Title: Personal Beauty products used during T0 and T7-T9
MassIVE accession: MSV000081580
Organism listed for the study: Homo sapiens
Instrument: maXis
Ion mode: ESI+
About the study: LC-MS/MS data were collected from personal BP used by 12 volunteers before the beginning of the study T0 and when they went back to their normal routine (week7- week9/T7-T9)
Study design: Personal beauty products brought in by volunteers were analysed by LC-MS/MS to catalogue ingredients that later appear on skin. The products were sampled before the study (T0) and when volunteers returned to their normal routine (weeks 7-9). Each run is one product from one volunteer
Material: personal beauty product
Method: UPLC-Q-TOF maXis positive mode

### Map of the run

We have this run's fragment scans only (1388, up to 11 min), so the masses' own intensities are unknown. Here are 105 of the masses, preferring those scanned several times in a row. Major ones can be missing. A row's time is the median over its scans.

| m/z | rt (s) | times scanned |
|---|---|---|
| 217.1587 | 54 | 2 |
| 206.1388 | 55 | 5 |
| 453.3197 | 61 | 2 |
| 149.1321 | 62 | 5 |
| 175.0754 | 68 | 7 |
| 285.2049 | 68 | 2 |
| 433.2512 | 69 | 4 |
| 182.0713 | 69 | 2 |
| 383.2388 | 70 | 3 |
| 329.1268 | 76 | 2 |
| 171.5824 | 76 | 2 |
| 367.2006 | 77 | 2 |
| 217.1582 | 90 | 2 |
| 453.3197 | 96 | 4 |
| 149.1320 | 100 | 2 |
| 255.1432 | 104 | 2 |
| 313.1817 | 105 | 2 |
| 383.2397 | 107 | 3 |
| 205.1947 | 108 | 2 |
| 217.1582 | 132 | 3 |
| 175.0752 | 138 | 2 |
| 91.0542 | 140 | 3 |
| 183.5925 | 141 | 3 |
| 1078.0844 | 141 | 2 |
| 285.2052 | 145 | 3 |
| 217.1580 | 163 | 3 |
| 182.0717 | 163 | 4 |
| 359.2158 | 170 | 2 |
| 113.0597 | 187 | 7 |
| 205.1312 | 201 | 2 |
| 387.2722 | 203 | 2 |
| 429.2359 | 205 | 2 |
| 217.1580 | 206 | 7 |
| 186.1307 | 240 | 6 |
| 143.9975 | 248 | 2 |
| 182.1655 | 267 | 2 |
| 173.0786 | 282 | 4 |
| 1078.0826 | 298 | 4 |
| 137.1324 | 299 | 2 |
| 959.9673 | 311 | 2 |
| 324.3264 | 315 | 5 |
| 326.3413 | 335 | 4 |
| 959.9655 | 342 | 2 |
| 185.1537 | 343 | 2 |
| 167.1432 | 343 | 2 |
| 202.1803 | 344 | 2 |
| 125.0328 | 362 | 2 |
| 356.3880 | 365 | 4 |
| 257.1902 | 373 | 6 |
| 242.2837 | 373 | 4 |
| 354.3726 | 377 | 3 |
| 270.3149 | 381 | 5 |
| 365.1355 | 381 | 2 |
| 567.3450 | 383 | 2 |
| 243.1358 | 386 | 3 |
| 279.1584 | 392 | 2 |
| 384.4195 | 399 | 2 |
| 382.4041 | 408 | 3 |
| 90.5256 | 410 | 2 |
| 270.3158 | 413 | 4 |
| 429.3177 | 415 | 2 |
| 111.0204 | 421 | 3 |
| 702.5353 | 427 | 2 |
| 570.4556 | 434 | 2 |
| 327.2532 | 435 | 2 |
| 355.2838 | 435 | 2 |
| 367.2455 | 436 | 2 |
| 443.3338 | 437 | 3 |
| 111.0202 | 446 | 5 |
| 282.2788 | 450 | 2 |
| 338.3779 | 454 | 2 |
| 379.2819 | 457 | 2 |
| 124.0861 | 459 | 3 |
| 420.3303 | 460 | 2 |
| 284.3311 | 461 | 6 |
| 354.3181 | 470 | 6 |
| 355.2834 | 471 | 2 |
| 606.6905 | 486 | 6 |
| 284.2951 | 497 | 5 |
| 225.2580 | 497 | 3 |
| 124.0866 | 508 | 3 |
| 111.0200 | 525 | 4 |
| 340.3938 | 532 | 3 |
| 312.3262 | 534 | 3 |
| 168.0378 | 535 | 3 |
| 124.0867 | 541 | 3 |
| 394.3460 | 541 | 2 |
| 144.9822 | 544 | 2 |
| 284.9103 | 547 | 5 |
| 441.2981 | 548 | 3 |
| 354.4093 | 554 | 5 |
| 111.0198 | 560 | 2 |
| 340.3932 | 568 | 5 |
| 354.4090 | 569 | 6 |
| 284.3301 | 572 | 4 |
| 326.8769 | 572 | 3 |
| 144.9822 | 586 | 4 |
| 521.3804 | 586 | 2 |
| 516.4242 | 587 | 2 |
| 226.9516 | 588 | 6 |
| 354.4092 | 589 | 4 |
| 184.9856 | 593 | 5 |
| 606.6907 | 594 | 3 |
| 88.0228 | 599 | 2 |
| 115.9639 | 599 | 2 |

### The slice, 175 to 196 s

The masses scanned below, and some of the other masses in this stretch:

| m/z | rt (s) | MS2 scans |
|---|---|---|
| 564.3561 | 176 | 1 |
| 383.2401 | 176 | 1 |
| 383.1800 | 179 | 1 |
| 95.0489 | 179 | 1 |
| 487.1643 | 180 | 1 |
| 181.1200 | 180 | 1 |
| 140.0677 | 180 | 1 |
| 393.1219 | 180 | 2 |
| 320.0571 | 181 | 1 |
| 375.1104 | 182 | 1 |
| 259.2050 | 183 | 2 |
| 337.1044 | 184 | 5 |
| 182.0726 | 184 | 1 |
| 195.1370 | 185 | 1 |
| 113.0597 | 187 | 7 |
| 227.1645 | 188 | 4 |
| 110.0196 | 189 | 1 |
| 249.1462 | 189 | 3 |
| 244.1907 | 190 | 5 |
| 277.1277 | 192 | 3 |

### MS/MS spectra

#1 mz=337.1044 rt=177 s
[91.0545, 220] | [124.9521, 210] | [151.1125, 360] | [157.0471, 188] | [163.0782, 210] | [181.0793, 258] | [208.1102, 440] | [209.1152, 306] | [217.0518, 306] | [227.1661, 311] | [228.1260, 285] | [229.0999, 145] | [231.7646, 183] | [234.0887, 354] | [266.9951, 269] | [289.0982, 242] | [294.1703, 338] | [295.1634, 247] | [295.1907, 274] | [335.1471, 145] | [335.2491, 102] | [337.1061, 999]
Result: Small ions: 151.1125 C10H15O+, 91.0545 C7H7+. Possible markers: 91.0545 (benzyl or tropylium). No confident formula. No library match.

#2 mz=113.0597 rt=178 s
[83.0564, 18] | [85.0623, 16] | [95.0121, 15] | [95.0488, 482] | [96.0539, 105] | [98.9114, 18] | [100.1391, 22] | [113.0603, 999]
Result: Likely formula C6H8O2 ([M+H]+, ion C6H9O2+). This scan alone may not settle the call.
Peak assignments:
- 95.0488: C6H7O+ loss of H2O
- 113.0603: C6H9O2+ (precursor)
Possible structures for C6H8O2 [M+H]+ (probability):
- Parasorbic acid, CC1CC=CC(=O)O1: 22%
- 1,2-Dihydrocatechol, OC1C=CC=CC1O: 4%
- none of these: 74%

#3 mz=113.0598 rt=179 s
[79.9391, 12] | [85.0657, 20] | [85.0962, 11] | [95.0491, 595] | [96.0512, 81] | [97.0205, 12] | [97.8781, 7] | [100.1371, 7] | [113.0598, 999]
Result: Best ion formula, uncertain: C6H9O2+.
Peak assignments:
- 95.0491: C6H7O+ loss of H2O
- 113.0598: C6H9O2+ (precursor)

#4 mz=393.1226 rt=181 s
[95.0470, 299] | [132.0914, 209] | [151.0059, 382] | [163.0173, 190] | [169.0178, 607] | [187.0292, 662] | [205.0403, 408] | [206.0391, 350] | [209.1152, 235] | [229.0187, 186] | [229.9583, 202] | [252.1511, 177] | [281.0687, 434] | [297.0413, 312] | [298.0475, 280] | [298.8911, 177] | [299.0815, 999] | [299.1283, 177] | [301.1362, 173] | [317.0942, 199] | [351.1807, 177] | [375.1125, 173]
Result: Neutral losses: H2O to 375.1125. Formula candidates: C17H21N4O5S+, score 0.33. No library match.

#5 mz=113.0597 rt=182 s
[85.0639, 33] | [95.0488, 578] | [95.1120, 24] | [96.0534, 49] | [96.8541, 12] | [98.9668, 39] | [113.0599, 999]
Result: Best ion formula, uncertain: C6H9O2+.
Peak assignments:
- 85.0639: C5H9O+ loss of CO
- 95.0488: C6H7O+ loss of H2O
- 113.0599: C6H9O2+ (precursor)

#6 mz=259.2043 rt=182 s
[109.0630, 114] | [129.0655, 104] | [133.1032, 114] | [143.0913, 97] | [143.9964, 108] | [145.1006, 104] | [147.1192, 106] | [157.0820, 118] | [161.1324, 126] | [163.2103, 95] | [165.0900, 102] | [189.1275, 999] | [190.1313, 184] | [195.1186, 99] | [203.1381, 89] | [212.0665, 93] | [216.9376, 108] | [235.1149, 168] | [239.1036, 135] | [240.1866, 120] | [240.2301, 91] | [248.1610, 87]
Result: Small ions: 161.1324 C12H17+. No confident formula. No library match.

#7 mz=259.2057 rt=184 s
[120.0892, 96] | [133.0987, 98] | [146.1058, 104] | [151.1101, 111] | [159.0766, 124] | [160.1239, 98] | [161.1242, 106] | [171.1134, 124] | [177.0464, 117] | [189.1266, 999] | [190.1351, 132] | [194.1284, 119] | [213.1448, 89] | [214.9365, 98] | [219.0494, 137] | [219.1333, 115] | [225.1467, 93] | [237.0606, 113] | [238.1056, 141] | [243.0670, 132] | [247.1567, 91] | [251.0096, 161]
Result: Best ion formula, uncertain: C18H27O+. Some main peaks are unassigned, so the spectrum may be mixed.

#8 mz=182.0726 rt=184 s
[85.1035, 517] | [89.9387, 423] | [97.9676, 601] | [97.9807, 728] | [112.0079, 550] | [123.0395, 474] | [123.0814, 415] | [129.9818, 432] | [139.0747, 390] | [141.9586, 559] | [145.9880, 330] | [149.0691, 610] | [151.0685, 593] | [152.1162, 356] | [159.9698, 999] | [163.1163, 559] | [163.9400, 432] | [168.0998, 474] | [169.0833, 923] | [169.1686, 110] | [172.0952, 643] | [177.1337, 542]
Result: No confident formula. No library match.

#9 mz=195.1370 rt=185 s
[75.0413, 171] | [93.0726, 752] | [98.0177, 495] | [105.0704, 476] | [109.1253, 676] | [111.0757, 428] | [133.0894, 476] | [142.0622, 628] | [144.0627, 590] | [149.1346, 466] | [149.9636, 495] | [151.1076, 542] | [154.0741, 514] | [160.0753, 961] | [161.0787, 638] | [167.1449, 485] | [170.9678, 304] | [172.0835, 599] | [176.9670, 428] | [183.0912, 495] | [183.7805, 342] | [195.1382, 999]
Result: Best ion formula, uncertain: C12H19O2+. Possibly formed in the source. Some main peaks are unassigned, so the spectrum may be mixed.

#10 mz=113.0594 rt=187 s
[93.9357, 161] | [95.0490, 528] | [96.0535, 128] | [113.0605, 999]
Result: Likely formula C6H8O2 ([M+H]+, ion C6H9O2+).
Peak assignments:
- 95.0490: C6H7O+ loss of H2O
- 113.0605: C6H9O2+ (precursor)
Possible structures for C6H8O2 [M+H]+ (probability):
- Parasorbic acid, CC1CC=CC(=O)O1: 25%
- 1,2-Dihydrocatechol, OC1C=CC=CC1O: 4%
- none of these: 71%

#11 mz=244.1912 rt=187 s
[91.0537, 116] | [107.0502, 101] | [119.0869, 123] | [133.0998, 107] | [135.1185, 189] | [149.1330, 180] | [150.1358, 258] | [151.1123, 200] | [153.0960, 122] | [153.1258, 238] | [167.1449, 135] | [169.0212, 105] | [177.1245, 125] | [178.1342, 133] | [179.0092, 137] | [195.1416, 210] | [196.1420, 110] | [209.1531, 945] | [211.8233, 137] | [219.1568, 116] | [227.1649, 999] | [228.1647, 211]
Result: The ion is C13H26NO3+.
Peak assignments:
- 91.0537: C7H7+
- 107.0502: C7H7O+
- 133.0998: C10H13+
- 149.1330: C11H17+
- 151.1123: C10H15O+
- 153.1258: C10H17O+ loss of C3H9NO2
- 209.1531: C13H21O2+ loss of H2O + NH3
- 227.1649: C13H23O3+ loss of NH3

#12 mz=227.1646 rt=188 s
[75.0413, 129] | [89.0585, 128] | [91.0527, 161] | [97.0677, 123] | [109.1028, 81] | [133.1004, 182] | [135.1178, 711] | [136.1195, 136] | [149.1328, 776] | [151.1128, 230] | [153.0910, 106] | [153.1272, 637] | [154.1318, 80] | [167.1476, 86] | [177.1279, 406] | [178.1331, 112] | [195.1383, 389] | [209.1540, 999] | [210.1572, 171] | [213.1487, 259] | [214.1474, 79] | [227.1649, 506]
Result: The ion is C13H23O3+.
Peak assignments:
- 133.1004: C10H13+
- 135.1178: C10H15+ loss of C3H8O3
- 149.1328: C11H17+ loss of C2H6O3
- 151.1128: C10H15O+ loss of C3H8O2
- 153.0910: C9H13O2+ loss of C4H10O
- 153.1272: C10H17O+ loss of C3H6O2
- 177.1279: C12H17O+
- 195.1383: C12H19O2+ loss of CH4O
- 209.1540: C13H21O2+ loss of H2O
- 213.1487: C12H21O3+ loss of CH2
- 227.1649: C13H23O3+ (precursor)

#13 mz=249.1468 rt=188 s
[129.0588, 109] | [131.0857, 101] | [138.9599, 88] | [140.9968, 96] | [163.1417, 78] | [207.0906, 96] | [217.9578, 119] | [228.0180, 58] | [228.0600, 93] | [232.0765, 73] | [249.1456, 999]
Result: The ion is C13H22NaO3+. This ion alone may not settle the call.

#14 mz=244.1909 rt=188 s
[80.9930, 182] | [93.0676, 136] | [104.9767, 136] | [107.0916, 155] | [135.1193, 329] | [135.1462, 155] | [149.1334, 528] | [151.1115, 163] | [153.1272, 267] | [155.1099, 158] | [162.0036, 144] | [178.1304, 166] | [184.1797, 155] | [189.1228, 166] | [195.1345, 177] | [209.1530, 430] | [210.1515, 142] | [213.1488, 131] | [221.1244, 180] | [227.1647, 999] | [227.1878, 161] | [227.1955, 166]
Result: The ion is C13H26NO3+. Some main peaks are unassigned, so the spectrum may be mixed.

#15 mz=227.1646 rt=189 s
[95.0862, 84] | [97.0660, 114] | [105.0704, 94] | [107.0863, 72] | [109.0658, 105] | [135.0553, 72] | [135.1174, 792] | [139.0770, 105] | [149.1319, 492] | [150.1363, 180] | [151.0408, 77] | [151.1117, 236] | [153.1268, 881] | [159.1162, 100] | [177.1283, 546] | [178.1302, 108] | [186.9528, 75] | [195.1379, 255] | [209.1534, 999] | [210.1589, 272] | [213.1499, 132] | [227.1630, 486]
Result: The ion is C13H23O3+.
Peak assignments:
- 95.0862: C7H11+ loss of C6H12O3
- 97.0660: C6H9O+ loss of C7H14O2
- 105.0704: C8H9+
- 107.0863: C8H11+ loss of C5H12O3
- 109.0658: C7H9O+ loss of C6H14O2
- 135.1174: C10H15+ loss of C3H8O3
- 149.1319: C11H17+ loss of C2H6O3
- 151.1117: C10H15O+ loss of C3H8O2
- 153.1268: C10H17O+ loss of C3H6O2
- 159.1162: C12H15+
- 177.1283: C12H17O+
- 195.1379: C12H19O2+ loss of CH4O
- 209.1534: C13H21O2+ loss of H2O
- 213.1499: C12H21O3+ loss of CH2
- 227.1630: C13H23O3+ (precursor)

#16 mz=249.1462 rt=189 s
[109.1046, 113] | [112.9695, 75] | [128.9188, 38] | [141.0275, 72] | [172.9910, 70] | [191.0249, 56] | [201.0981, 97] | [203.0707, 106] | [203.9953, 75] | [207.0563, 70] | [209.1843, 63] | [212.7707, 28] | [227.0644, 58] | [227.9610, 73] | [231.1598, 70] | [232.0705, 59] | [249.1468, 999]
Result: The ion is C13H22NaO3+. This ion alone may not settle the call.

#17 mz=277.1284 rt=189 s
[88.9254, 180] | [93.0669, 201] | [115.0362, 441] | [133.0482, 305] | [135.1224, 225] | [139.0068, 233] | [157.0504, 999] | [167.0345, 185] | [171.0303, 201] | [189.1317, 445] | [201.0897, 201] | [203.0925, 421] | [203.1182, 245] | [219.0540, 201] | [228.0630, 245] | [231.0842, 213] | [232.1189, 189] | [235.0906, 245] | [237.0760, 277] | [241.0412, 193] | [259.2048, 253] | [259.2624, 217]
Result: [M+H]+ of C12H20O7; best candidate, uncertain: Triethyl citrate, CCOC(=O)CC(O)(CC(=O)OCC)C(=O)OCC. Some main peaks are unassigned, so the spectrum may be mixed.

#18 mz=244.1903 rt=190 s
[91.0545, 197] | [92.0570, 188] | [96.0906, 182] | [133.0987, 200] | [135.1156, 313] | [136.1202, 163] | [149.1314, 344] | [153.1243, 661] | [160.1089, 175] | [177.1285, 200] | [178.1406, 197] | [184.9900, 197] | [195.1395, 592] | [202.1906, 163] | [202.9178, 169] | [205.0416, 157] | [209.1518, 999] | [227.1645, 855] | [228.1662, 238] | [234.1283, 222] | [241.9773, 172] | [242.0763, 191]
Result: The ion is C13H26NO3+. Some main peaks are unassigned, so the spectrum may be mixed.

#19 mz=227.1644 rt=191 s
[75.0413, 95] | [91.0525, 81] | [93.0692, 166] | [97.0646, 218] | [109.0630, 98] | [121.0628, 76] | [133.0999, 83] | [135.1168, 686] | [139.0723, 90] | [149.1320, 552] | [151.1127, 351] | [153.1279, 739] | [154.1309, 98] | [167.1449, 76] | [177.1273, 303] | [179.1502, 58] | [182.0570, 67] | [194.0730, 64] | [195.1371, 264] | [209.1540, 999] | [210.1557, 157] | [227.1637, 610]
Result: The ion is C13H23O3+.
Peak assignments:
- 93.0692: C7H9+ loss of C6H14O3
- 97.0646: C6H9O+ loss of C7H14O2
- 133.0999: C10H13+
- 135.1168: C10H15+ loss of C3H8O3
- 149.1320: C11H17+ loss of C2H6O3
- 151.1127: C10H15O+ loss of C3H8O2
- 153.1279: C10H17O+ loss of C3H6O2
- 177.1273: C12H17O+
- 195.1371: C12H19O2+ loss of CH4O
- 209.1540: C13H21O2+ loss of H2O
- 227.1637: C13H23O3+ (precursor)

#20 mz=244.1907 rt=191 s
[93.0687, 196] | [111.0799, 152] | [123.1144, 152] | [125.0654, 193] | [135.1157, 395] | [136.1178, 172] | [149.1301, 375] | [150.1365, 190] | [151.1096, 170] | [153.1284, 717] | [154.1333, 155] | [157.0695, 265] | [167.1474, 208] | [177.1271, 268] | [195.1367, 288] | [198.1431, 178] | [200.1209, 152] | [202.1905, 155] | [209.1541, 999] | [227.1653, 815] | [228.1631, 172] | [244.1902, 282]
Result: The ion is C13H26NO3+.
Peak assignments:
- 93.0687: C7H9+
- 111.0799: C7H11O+ loss of C6H15NO2
- 135.1157: C10H15+
- 153.1284: C10H17O+ loss of C3H9NO2
- 177.1271: C12H17O+
- 195.1367: C12H19O2+
- 209.1541: C13H21O2+ loss of H2O + NH3
- 227.1653: C13H23O3+ loss of NH3
- 244.1902: C13H26NO3+ (precursor)
Possible structures for C13H22O3 [M+NH4]+ (probability):
- Methyl dihydrojasmonate, CCCCCC1C(=O)CCC1CC(=O)OC: 24%
- methyl 3-(3-ethyl-6-methyl-2-oxocyclohexyl)propanoate, CCC1CCC(C)C(CCC(=O)OC)C1=O: 5%
- none of these: 71%

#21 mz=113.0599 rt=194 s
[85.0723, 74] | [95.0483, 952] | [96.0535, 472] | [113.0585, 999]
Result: The ion is C6H9O2+.
Peak assignments:
- 95.0483: C6H7O+ loss of H2O
- 113.0585: C6H9O2+ (precursor)
Possible structures (probability):
- 1,2-Cyclohexanedione, O=C1CCCCC1=O as [M+H]+: 4%
- 2-methyl-3,4-dihydropyran-1-ium-5-ol, CC1=[O+]C=C(O)CC1 as [M+H]+: 4%
- 2,5-dimethylfuran-1-ium-2-olate, CC1=[O+]C(C)([O-])C=C1 as [M+H]+: 3%
- none of these: 89%

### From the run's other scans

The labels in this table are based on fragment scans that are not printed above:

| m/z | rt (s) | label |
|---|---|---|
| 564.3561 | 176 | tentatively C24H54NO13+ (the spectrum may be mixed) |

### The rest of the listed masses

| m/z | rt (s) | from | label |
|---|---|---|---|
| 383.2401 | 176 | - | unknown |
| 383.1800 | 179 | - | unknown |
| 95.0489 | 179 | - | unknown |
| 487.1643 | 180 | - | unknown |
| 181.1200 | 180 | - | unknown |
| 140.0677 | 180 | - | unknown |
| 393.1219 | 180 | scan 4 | unknown |
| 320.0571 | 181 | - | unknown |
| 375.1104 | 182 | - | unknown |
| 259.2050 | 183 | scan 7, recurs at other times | tentatively C18H27O+ (the spectrum may be mixed) (perhaps background, or a peak's tail) |
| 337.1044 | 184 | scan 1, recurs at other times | unknown (perhaps background, or a peak's tail) |
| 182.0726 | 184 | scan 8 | unknown |
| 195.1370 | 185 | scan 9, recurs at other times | tentatively C12H19O2+ (the spectrum may be mixed) (perhaps background, or a peak's tail) |
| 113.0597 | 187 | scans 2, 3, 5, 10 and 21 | probably C6H8O2 [M+H]+ |
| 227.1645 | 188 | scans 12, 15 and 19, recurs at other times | C13H23O3+ (perhaps background, or a peak's tail) |
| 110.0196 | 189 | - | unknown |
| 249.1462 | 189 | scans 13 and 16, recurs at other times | probably C13H22NaO3+ (perhaps background, or a peak's tail) |
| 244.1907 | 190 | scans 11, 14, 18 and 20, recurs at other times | C13H26NO3+ (perhaps background, or a peak's tail) |
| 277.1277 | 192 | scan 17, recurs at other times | tentatively Triethyl citrate, C12H20O7 [M+H]+ (the spectrum may be mixed), usually a lab contaminant (perhaps background, or a peak's tail) |